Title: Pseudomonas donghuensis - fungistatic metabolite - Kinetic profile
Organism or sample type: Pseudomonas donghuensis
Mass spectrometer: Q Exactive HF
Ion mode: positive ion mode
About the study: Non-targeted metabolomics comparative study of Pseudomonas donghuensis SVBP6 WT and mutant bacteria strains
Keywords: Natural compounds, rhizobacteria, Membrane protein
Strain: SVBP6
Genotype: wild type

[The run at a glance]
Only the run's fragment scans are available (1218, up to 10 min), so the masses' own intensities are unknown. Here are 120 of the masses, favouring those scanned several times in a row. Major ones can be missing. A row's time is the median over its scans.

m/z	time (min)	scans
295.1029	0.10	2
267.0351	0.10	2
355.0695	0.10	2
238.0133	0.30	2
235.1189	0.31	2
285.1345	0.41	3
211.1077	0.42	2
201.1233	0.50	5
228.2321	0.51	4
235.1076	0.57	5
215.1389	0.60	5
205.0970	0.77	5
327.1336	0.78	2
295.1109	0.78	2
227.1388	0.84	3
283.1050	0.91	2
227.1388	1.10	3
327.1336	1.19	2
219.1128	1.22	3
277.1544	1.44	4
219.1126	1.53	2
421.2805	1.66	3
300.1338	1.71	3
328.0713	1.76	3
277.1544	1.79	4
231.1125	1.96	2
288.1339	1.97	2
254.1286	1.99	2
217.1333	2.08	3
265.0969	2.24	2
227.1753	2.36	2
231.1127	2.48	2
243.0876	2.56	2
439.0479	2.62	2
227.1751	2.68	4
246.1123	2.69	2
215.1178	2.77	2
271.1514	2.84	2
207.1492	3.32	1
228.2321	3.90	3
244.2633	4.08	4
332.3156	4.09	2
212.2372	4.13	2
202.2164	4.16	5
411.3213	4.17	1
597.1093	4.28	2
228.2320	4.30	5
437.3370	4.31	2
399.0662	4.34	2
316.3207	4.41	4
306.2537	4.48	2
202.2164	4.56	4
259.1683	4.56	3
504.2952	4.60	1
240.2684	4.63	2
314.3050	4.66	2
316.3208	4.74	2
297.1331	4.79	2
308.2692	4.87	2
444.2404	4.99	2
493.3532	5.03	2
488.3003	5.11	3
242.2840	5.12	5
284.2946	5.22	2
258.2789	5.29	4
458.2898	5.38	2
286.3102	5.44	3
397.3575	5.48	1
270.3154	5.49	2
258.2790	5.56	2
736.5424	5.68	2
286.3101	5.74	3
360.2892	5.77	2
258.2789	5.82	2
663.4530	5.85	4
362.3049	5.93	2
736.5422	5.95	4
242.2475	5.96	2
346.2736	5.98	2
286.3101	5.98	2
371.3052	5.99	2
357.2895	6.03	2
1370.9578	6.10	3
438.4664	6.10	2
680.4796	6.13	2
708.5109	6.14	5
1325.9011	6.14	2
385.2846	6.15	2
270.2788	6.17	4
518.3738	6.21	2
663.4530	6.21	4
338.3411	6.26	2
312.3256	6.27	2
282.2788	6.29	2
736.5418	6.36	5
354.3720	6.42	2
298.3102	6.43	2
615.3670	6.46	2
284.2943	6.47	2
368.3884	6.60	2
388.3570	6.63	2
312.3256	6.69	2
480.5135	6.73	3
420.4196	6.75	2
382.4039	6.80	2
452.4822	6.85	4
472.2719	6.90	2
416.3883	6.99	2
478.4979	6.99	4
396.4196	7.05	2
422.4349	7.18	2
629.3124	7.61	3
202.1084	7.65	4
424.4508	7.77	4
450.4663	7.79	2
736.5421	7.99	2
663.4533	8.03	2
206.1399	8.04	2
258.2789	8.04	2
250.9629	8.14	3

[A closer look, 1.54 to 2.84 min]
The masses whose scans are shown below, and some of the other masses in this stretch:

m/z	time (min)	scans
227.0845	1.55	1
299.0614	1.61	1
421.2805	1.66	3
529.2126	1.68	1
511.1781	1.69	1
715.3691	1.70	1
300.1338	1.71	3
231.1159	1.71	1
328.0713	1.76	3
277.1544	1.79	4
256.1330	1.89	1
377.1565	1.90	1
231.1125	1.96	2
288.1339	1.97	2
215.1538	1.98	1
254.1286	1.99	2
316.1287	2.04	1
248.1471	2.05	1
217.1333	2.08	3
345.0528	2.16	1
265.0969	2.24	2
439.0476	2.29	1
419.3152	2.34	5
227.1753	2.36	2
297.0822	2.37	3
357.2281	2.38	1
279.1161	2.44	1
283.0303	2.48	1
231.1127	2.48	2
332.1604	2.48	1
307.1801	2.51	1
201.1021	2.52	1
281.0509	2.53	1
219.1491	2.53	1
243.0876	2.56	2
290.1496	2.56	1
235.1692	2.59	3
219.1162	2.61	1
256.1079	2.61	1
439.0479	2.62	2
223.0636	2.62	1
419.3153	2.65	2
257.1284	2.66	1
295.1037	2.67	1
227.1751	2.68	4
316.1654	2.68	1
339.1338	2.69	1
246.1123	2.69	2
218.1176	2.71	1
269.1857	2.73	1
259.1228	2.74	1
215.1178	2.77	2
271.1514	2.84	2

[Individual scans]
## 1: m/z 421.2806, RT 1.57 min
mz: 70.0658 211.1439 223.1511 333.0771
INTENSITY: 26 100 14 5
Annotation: Ion formula C22H37N4O4+; adduct and structure open. Confidence 0.99. Class: Carboxylic acids and derivatives.
Assigned peaks:
211.1439 = C11H19N2O2+
70.0658 = C4H8N+

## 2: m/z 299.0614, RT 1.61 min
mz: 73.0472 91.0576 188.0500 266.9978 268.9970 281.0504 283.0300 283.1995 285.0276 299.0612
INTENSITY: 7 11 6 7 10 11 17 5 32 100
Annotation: Likely metal adduct ion. Confidence 0.52.

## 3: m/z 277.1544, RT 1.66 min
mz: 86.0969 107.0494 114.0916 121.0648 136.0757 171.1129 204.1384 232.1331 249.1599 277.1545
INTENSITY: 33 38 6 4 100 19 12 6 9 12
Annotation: [M+H]+, C15H20N2O3, CC(C)CC1NC(=O)C(Cc2ccc(O)cc2)NC1=O, Cyclo(Tyr-Leu) [level 2] No standard was run, so an isomer is possible.
Assigned peaks:
277.1545 = precursor
249.1599 = C14H21N2O2+ loss of CO
232.1331 = C14H18NO2+ loss of CH3NO
204.1384 = C13H18NO+ loss of C2H3NO2
171.1129 = C8H15N2O2+
136.0757 = C8H10NO+
121.0648 = C8H9O+
114.0916 = C6H12NO+
107.0494 = C7H7O+
86.0969 = C5H12N+

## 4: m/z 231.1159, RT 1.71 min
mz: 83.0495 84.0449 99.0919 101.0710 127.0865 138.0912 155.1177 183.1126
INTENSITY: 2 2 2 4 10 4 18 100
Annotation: Likely 3-(2-methylsulfanylethyl)-6-propan-2-ylpiperazine-2,5-dione, CSCCC1NC(=O)C(C(C)C)NC1=O or a close isomer (C10H18N2O2S, [M+H]+). Confidence 0.73. Class: Carboximidic acids and derivatives.
Assigned peaks:
183.1126 = C9H15N2O2+ loss of CH4S
155.1177 = C8H15N2O+ loss of C2H4OS
138.0912 = C8H12NO+ loss of C2H7NOS
127.0865 = C6H11N2O+

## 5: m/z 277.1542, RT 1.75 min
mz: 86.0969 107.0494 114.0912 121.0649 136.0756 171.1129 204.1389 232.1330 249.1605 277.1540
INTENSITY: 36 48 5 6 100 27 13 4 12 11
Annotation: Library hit: Cyclo(Tyr-Leu); C15H20N2O3; [M+H]+; CC(C)CC1NC(=O)C(Cc2ccc(O)cc2)NC1=O. A positional isomer or stereoisomer could give the same spectrum. Belongs to Carboxylic acids and derivatives.
Assigned peaks:
277.1540 = precursor
249.1605 = C14H21N2O2+ loss of CO
232.1330 = C14H18NO2+ loss of CH3NO
204.1389 = C13H18NO+ loss of C2H3NO2
171.1129 = C8H15N2O2+
136.0756 = C8H10NO+
121.0649 = C8H9O+
114.0912 = C6H12NO+
107.0494 = C7H7O+
86.0969 = C5H12N+

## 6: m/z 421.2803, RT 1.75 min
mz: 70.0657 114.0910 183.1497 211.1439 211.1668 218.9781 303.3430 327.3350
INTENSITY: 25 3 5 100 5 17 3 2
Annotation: Ion formula C22H37N4O4+; adduct and structure open. Confidence 1.00. Class: Carboxylic acids and derivatives.
Assigned peaks:
211.1439 = C11H19N2O2+
183.1497 = C10H19N2O+
70.0657 = C4H8N+

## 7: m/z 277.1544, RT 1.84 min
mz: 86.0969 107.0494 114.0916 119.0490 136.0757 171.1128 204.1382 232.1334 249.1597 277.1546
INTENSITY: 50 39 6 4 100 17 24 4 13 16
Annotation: [M+H]+, C15H20N2O3, C1(Cc2ccc(O)cc2)NC(=O)C(CC(C)C)NC1=O, Cyclo(Tyr-Leu) [level 2] Isomers are not excluded.
Assigned peaks:
277.1546 = precursor
249.1597 = C14H21N2O2+ loss of CO
232.1334 = C14H18NO2+ loss of CH3NO
204.1382 = C13H18NO+ loss of C2H3NO2
171.1128 = C8H15N2O2+
136.0757 = C8H10NO+
119.0490 = C8H7O+
114.0916 = C6H12NO+
107.0494 = C7H7O+
86.0969 = C5H12N+

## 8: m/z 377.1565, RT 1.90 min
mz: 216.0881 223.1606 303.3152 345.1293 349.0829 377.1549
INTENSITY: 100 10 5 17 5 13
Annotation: [M+H]+ of C16H20N6O5, probably COC(=O)NC(CCc1c(C)nc2n(C)c3nc[nH]c3c(=O)n12)C(=O)OC. Confidence 0.74.
Chance of each structure for C16H20N6O5 [M+H]+:
COC(=O)NC(CCc1c(C)nc2n(C)c3nc[nH]c3c(=O)n12)C(=O)OC, p=0.74
none of these, p=0.26
Assigned peaks:
377.1549 = precursor
216.0881 = C10H10N5O+ (piece *Cc1c(C)nc2n(C)c3nc[nH]c3c(=O)n12)

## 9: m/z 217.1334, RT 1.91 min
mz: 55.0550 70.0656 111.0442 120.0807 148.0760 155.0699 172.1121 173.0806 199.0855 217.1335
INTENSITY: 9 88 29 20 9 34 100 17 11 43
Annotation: Ion formula C13H17N2O+; adduct and structure open. Confidence 0.98.
Assigned peaks:
217.1335 = precursor
172.1121 = C12H14N+ loss of CH3NO
148.0760 = C9H10NO+ loss of C4H7N
120.0807 = C8H10N+ loss of C5H7NO
70.0656 = C4H8N+
55.0550 = C4H7+

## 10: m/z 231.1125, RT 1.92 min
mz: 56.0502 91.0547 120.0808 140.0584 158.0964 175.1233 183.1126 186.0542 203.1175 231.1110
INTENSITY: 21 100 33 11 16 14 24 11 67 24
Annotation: Ion formula C13H15N2O2+; adduct and structure open. Possibly formed in the source. Confidence 1.00.
Assigned peaks:
231.1110 = precursor
203.1175 = C12H15N2O+ loss of CO
186.0542 = C11H8NO2+ loss of C2H7N
175.1233 = C11H15N2+ loss of C2O2
158.0964 = C11H12N+ loss of C2H3NO2
140.0584 = C6H8N2O2+•
120.0808 = C8H10N+
91.0547 = C7H7+
56.0502 = C3H6N+

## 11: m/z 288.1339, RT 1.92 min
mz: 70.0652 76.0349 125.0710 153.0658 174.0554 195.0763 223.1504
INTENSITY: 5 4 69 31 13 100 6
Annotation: Ion formula C15H18N3O3+; adduct and structure open. Confidence 1.00.
Assigned peaks:
195.0763 = C9H11N2O3+ loss of C6H7N
174.0554 = C10H8NO2+
153.0658 = C7H9N2O2+
125.0710 = C6H9N2O+
70.0652 = C4H8N+

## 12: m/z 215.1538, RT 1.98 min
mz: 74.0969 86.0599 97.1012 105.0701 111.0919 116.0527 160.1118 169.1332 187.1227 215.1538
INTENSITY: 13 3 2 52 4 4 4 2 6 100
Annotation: Tentative composition C14H19N2+. Confidence 0.80.
Assigned peaks:
215.1538 = precursor
187.1227 = C12H15N2+ loss of C2H4
160.1118 = C11H14N+ loss of C3H5N
111.0919 = C6H11N2+
105.0701 = C8H9+
97.1012 = C7H13+
74.0969 = C4H12N+

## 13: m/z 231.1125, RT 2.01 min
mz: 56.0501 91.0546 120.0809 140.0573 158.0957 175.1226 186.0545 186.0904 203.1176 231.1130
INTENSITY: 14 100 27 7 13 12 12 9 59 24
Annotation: Likely formula C13H14N2O2 ([M+H]+, ion C13H15N2O2+). Confidence 0.72.
Chance of each structure for C13H14N2O2 [M+H]+:
6-benzyl-4,7-diazaspiro[2.5]octane-5,8-dione, O=C1NC2(CC2)C(=O)NC1Cc1ccccc1, p=0.11
3-benzyl-6-ethylidenepiperazine-2,5-dione, CC=C1NC(=O)C(Cc2ccccc2)NC1=O (in silico), p=0.08
Streptodiketopiperazine B, C=C1NC(=O)C(Cc2ccccc2)N(C)C1=O, p=0.03
none of these, p=0.78
Assigned peaks:
231.1130 = precursor
203.1176 = C12H15N2O+ loss of CO
186.0545 = C11H8NO2+ loss of C2H7N
175.1226 = C11H15N2+ loss of C2O2
158.0957 = C11H12N+ loss of C2H3NO2
120.0809 = C8H10N+
91.0546 = C7H7+
56.0501 = C3H6N+

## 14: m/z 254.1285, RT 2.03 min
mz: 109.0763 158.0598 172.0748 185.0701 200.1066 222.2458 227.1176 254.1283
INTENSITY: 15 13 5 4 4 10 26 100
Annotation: Ion formula C15H16N3O+; adduct and structure open. Confidence 0.98.
Assigned peaks:
254.1283 = precursor
227.1176 = C14H15N2O+ loss of HCN
200.1066 = C13H14NO+ loss of C2H2N2
158.0598 = C10H8NO+ loss of C5H8N2
109.0763 = C6H9N2+

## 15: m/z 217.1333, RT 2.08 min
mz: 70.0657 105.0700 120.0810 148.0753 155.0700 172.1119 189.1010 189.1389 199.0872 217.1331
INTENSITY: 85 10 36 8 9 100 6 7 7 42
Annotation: Likely formula C13H16N2O ([M+H]+, ion C13H17N2O+). Confidence 0.75.
Assigned peaks:
217.1331 = precursor
189.1389 = C12H17N2+ loss of CO
172.1119 = C12H14N+ loss of CH3NO
148.0753 = C9H10NO+ loss of C4H7N
120.0810 = C8H10N+ loss of C5H7NO
105.0700 = C8H9+
70.0657 = C4H8N+

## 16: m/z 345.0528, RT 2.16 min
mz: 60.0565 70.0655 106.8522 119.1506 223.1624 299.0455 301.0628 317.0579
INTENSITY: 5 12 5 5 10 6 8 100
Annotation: Precursor loses CO to 317.0579. Low-mass fragments fit 70.0655 C4H8N+. No formula scored well. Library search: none.

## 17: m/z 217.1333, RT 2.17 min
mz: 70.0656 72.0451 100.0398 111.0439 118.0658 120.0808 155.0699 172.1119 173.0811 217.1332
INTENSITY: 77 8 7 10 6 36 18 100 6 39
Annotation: Ion formula C13H17N2O+; adduct and structure open. Confidence 0.98.
Assigned peaks:
217.1332 = precursor
172.1119 = C12H14N+ loss of CH3NO
120.0808 = C8H10N+ loss of C5H7NO
118.0658 = C8H8N+ loss of C5H9NO
72.0451 = C3H6NO+
70.0656 = C4H8N+

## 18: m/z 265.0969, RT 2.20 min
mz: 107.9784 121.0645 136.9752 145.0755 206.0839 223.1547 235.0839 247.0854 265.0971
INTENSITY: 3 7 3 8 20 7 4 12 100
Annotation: Likely formula C16H12N2O2 ([M+H]+, ion C16H13N2O2+). A better scan would help confirm this. Confidence 0.92.
Chance of each structure for C16H12N2O2 [M+H]+:
Perlolyrine, OCc1ccc(-c2nccc3c2[nH]c2ccccc23)o1, p=0.36
[2-(9H-pyrido[3,4-b]indol-1-yl)furan-3-yl]methanol, OCc1ccoc1-c1nccc2c1[nH]c1ccccc12, p=0.24
OCc1ccc(-c2nccc3[nH]c4ccccc4c23)o1, p=0.07
[1-(furan-3-yl)-9H-pyrido[3,4-b]indol-7-yl]methanol, OCc1ccc2c(c1)[nH]c1c(-c3ccoc3)nccc12, p=0.03
none of these, p=0.30
Assigned peaks:
265.0971 = precursor
206.0839 = C14H10N2+•
145.0755 = C9H9N2+
121.0645 = C8H9O+

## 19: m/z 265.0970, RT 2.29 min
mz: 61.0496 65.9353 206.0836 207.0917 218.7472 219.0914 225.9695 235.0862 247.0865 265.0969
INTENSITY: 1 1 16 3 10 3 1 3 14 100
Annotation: Likely formula C16H12N2O2 ([M+H]+, ion C16H13N2O2+). Confidence 0.95.
Chance of each structure for C16H12N2O2 [M+H]+:
Perlolyrine, OCc1ccc(-c2nccc3c2[nH]c2ccccc23)o1, p=0.40
[2-(9H-pyrido[3,4-b]indol-1-yl)furan-3-yl]methanol, OCc1ccoc1-c1nccc2c1[nH]c1ccccc12, p=0.27
OCc1ccc(-c2nccc3[nH]c4ccccc4c23)o1, p=0.08
[1-(furan-3-yl)-9H-pyrido[3,4-b]indol-7-yl]methanol, OCc1ccc2c(c1)[nH]c1c(-c3ccoc3)nccc12, p=0.03
none of these, p=0.22
Assigned peaks:
265.0969 = precursor
247.0865 = C16H11N2O+ loss of H2O
235.0862 = C15H11N2O+ loss of CH2O
219.0914 = C15H11N2+ loss of CH2O2
207.0917 = C14H11N2+ loss of C2H2O2
206.0836 = C14H10N2+•

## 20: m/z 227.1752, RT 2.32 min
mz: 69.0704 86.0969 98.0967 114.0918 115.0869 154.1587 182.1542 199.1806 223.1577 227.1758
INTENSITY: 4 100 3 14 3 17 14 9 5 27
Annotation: Ion formula C12H23N2O2+; adduct and structure open. Confidence 1.00. Class: Carboxylic acids and derivatives.
Assigned peaks:
227.1758 = precursor
199.1806 = C11H23N2O+ loss of CO
182.1542 = C11H20NO+ loss of CH3NO
154.1587 = C10H20N+ loss of C2H3NO2
114.0918 = C6H12NO+
86.0969 = C5H12N+

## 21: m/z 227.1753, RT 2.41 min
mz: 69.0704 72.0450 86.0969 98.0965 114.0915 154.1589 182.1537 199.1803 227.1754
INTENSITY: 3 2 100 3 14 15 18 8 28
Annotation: Ion formula C12H23N2O2+; adduct and structure open. Confidence 1.00.
Assigned peaks:
227.1754 = precursor
199.1803 = C11H23N2O+ loss of CO
182.1537 = C11H20NO+ loss of CH3NO
154.1589 = C10H20N+ loss of C2H3NO2
114.0915 = C6H12NO+
86.0969 = C5H12N+

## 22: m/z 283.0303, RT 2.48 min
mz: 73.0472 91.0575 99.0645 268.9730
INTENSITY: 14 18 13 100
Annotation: Likely inorganic or metal-containing ion. A better scan would help confirm this. Confidence 0.78.

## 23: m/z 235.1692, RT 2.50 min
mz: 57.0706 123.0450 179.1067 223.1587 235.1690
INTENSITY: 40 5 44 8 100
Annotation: [M+H]+ of C15H22O2, probably 3,5-Ditert-butyl-4-hydroxybenzaldehyde, CC(C)(C)c1cc(C=O)cc(C(C)(C)C)c1O. Confidence 0.88.
Chance of each structure for C15H22O2 [M+H]+:
3,5-Ditert-butyl-4-hydroxybenzaldehyde, CC(C)(C)c1cc(C=O)cc(C(C)(C)C)c1O, p=0.88
3,5-Di-tert-butylsalicylaldehyde, CC(C)(C)c1cc(C=O)c(O)c(C(C)(C)C)c1, p=0.06
none of these, p=0.06
Assigned peaks:
235.1690 = precursor
179.1067 = C11H15O2+ (piece *c1cc(C=O)cc(C(C)(C)C)c1O)
123.0450 = C7H7O2+
57.0706 = C4H9+ (piece *C(C)(C)C)

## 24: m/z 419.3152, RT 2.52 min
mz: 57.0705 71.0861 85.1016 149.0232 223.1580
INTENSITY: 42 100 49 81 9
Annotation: Likely formula C26H42O4 ([M+H]+, ion C26H43O4+). Confidence 0.98. Class: Benzene and substituted derivatives.
Assigned peaks:
149.0232 = C8H5O3+
85.1016 = C6H13+
71.0861 = C5H11+
57.0705 = C4H9+

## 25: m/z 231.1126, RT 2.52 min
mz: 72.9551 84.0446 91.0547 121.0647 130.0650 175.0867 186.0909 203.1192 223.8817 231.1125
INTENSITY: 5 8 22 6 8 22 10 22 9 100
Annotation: Ion formula C13H15N2O2+; adduct and structure open. Confidence 0.99.
Chance of each structure for C13H14N2O2 [M+H]+:
O=C1NC2CCC(=O)N2C1Cc1ccccc1, p=0.22
6-benzyl-4,7-diazaspiro[2.5]octane-5,8-dione, O=C1NC2(CC2)C(=O)NC1Cc1ccccc1, p=0.08
3-benzyl-6-ethylidenepiperazine-2,5-dione, CC=C1NC(=O)C(Cc2ccccc2)NC1=O (in silico), p=0.05
none of these, p=0.65
Assigned peaks:
231.1125 = precursor
186.0909 = C12H12NO+ loss of CH3NO
175.0867 = C10H11N2O+ loss of C3H4O
130.0650 = C9H8N+
121.0647 = C8H9O+
91.0547 = C7H7+
84.0446 = C4H6NO+

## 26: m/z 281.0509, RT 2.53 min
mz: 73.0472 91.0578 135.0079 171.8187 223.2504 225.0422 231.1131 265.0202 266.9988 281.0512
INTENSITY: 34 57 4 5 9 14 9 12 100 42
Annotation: Likely siloxane background ion. Confidence 0.95.

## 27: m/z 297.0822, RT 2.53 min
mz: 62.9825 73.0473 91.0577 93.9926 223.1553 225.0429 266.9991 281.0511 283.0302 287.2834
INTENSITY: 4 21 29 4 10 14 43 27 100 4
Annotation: Reads as iron adduct ion (FeC10H25O4S+). Confidence 0.68.

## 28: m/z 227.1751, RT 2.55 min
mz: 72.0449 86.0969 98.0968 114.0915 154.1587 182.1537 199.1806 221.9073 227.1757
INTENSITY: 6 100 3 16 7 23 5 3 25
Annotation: Ion formula C12H23N2O2+; adduct and structure open. Confidence 1.00. Class: Carboxylic acids and derivatives.
Assigned peaks:
227.1757 = precursor
199.1806 = C11H23N2O+ loss of CO
182.1537 = C11H20NO+ loss of CH3NO
154.1587 = C10H20N+ loss of C2H3NO2
114.0915 = C6H12NO+
86.0969 = C5H12N+
72.0449 = C3H6NO+

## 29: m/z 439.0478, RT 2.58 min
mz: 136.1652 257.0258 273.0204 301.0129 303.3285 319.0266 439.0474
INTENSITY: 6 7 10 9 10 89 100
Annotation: Tentative formulas, best first: C14H19N2O10S2+, score 0.11. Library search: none.

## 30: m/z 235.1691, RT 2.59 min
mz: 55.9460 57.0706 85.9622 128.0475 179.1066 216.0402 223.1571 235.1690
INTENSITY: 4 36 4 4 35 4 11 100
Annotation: Tentatively 3,5-Ditert-butyl-4-hydroxybenzaldehyde, CC(C)(C)c1cc(C=O)cc(C(C)(C)C)c1O (C15H22O2, [M+H]+). Confidence 0.58.
Chance of each structure for C15H22O2 [M+H]+:
3,5-Ditert-butyl-4-hydroxybenzaldehyde, CC(C)(C)c1cc(C=O)cc(C(C)(C)C)c1O, p=0.58
3,5-Di-tert-butylsalicylaldehyde, CC(C)(C)c1cc(C=O)c(O)c(C(C)(C)C)c1, p=0.13
none of these, p=0.29
Assigned peaks:
235.1690 = precursor
179.1066 = C11H15O2+ loss of C4H8
57.0706 = C4H9+

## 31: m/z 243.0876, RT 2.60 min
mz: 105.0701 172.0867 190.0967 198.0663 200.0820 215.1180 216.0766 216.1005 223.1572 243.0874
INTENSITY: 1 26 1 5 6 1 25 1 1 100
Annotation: Neutral formula C12H10N4O2 ([M+H]+); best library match lumichrome, SMILES Cc1cc2nc3nc(O)nc(O)c3nc2cc1C. Class: Pteridines and derivatives.
Assigned peaks:
243.0874 = precursor
216.0766 = C11H10N3O2+ loss of HCN
200.0820 = C11H10N3O+ loss of HNCO
198.0663 = C11H8N3O+ loss of CH3NO
172.0867 = C10H10N3+ loss of C2HNO2

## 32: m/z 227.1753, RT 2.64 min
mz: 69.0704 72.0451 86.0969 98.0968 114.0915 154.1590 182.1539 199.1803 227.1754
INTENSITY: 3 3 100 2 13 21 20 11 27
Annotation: Ion formula C12H23N2O2+; adduct and structure open. Confidence 1.00. Class: Carboxylic acids and derivatives.
Assigned peaks:
227.1754 = precursor
199.1803 = C11H23N2O+ loss of CO
182.1539 = C11H20NO+ loss of CH3NO
154.1590 = C10H20N+ loss of C2H3NO2
114.0915 = C6H12NO+
86.0969 = C5H12N+

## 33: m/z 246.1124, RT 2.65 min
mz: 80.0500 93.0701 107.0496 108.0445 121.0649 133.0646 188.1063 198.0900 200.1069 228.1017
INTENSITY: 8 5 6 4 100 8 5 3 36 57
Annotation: Ion formula C14H16NO3+; adduct and structure open. Confidence 1.00.
Assigned peaks:
228.1017 = C14H14NO2+ loss of H2O
200.1069 = C13H14NO+ loss of CH2O2
188.1063 = C12H14NO+ loss of C2H2O2
133.0646 = C9H9O+
121.0649 = C8H9O+
108.0445 = C6H6NO+
107.0496 = C7H7O+
93.0701 = C7H9+
80.0500 = C5H6N+

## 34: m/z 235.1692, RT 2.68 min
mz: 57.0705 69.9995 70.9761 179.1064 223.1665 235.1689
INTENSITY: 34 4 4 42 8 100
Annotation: Likely formula C15H22O2 ([M+H]+, ion C15H23O2+). Confidence 0.88.
Chance of each structure for C15H22O2 [M+H]+:
3,5-Ditert-butyl-4-hydroxybenzaldehyde, CC(C)(C)c1cc(C=O)cc(C(C)(C)C)c1O, p=0.37
3,5-Di-tert-butylsalicylaldehyde, CC(C)(C)c1cc(C=O)c(O)c(C(C)(C)C)c1, p=0.10
1-(4-butoxyphenyl)pentan-1-one, CCCCOc1ccc(C(=O)CCCC)cc1, p=0.04
none of these, p=0.49
Assigned peaks:
235.1689 = precursor
179.1064 = C11H15O2+ loss of C4H8
57.0705 = C4H9+

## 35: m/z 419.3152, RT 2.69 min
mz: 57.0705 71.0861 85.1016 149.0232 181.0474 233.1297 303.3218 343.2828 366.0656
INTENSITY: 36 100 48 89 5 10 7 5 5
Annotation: Likely formula C26H42O4 ([M+H]+, ion C26H43O4+). Confidence 0.97.
Assigned peaks:
149.0232 = C8H5O3+
85.1016 = C6H13+
71.0861 = C5H11+
57.0705 = C4H9+

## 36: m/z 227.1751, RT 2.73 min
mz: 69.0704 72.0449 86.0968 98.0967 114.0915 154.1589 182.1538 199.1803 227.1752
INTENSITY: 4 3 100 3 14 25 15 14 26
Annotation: Ion formula C12H23N2O2+; adduct and structure open. Confidence 1.00.
Assigned peaks:
227.1752 = precursor
199.1803 = C11H23N2O+ loss of CO
182.1538 = C11H20NO+ loss of CH3NO
154.1589 = C10H20N+ loss of C2H3NO2
114.0915 = C6H12NO+
86.0968 = C5H12N+
69.0704 = C5H9+

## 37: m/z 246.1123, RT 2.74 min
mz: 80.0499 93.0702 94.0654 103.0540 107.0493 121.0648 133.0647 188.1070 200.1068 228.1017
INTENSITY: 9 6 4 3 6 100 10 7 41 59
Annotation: Ion formula C14H16NO3+; adduct and structure open. Confidence 1.00.
Assigned peaks:
228.1017 = C14H14NO2+ loss of H2O
200.1068 = C13H14NO+ loss of CH2O2
188.1070 = C12H14NO+ loss of C2H2O2
133.0647 = C9H9O+
121.0648 = C8H9O+
107.0493 = C7H7O+
94.0654 = C6H8N+
93.0702 = C7H9+
80.0499 = C5H6N+

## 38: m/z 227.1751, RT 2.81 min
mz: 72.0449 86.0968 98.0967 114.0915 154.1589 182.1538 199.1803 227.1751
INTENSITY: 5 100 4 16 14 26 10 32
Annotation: Ion formula C12H23N2O2+; adduct and structure open. Confidence 1.00.
Assigned peaks:
227.1751 = precursor
199.1803 = C11H23N2O+ loss of CO
182.1538 = C11H20NO+ loss of CH3NO
154.1589 = C10H20N+ loss of C2H3NO2
114.0915 = C6H12NO+
86.0968 = C5H12N+
72.0449 = C3H6NO+

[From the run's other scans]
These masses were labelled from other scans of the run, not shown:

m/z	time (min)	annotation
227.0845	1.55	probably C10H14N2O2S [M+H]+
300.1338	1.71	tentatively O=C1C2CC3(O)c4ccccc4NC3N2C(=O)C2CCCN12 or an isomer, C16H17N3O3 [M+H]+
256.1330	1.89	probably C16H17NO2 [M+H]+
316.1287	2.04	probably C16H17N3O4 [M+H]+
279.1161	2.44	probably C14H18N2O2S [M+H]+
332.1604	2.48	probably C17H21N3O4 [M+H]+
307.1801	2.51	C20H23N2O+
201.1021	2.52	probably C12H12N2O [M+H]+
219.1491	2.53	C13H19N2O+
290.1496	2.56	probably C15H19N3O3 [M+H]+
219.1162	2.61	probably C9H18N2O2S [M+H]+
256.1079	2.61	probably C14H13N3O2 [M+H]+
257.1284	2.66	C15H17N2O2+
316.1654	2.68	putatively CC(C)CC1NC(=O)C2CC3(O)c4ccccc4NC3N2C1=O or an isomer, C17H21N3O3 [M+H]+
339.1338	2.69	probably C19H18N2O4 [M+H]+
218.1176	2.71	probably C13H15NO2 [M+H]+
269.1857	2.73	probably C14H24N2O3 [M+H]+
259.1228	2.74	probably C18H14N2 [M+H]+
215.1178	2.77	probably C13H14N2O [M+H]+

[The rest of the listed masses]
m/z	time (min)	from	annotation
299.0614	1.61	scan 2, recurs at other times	probably a metal adduct ion (perhaps background, or a peak's tail)
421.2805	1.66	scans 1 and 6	C22H37N4O4+
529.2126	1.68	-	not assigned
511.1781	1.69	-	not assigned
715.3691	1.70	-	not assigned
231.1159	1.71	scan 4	likely 3-(2-methylsulfanylethyl)-6-propan-2-ylpiperazine-2,5-dione or an isomer, C10H18N2O2S [M+H]+
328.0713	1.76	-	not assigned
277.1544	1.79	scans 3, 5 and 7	putatively Cyclo(Tyr-Leu) or an isomer, C15H20N2O3 [M+H]+
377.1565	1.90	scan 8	likely COC(=O)NC(CCc1c(C)nc2n(C)c3nc[nH]c3c(=O)n12)C(=O)OC, C16H20N6O5 [M+H]+
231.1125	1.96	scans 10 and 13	probably C13H14N2O2 [M+H]+
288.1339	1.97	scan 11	C15H18N3O3+
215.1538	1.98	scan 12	tentatively C14H19N2+
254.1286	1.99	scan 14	C15H16N3O+
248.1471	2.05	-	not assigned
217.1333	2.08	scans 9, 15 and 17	probably C13H16N2O [M+H]+
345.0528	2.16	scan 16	not assigned
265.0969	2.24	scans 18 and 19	probably C16H12N2O2 [M+H]+
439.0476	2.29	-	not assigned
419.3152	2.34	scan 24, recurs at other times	probably C26H42O4 [M+H]+ (perhaps background, or a peak's tail)
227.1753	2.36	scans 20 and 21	C12H23N2O2+
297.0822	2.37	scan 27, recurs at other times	probably an iron adduct ion (perhaps background, or a peak's tail)
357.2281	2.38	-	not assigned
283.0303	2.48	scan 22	probably an inorganic or metal-containing ion
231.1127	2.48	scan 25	C13H15N2O2+
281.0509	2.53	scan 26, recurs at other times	probably a siloxane background ion (perhaps background, or a peak's tail)
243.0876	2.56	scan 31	putatively lumichrome, C12H10N4O2 [M+H]+
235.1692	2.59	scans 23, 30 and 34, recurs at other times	likely 3,5-Ditert-butyl-4-hydroxybenzaldehyde, C15H22O2 [M+H]+, usually a lab contaminant (perhaps background, or a peak's tail)
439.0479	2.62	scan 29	not assigned
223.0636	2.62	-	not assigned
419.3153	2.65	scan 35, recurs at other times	probably C26H42O4 [M+H]+ (perhaps background, or a peak's tail)
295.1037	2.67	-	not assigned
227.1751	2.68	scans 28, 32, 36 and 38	C12H23N2O2+
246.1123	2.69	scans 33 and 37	C14H16NO3+
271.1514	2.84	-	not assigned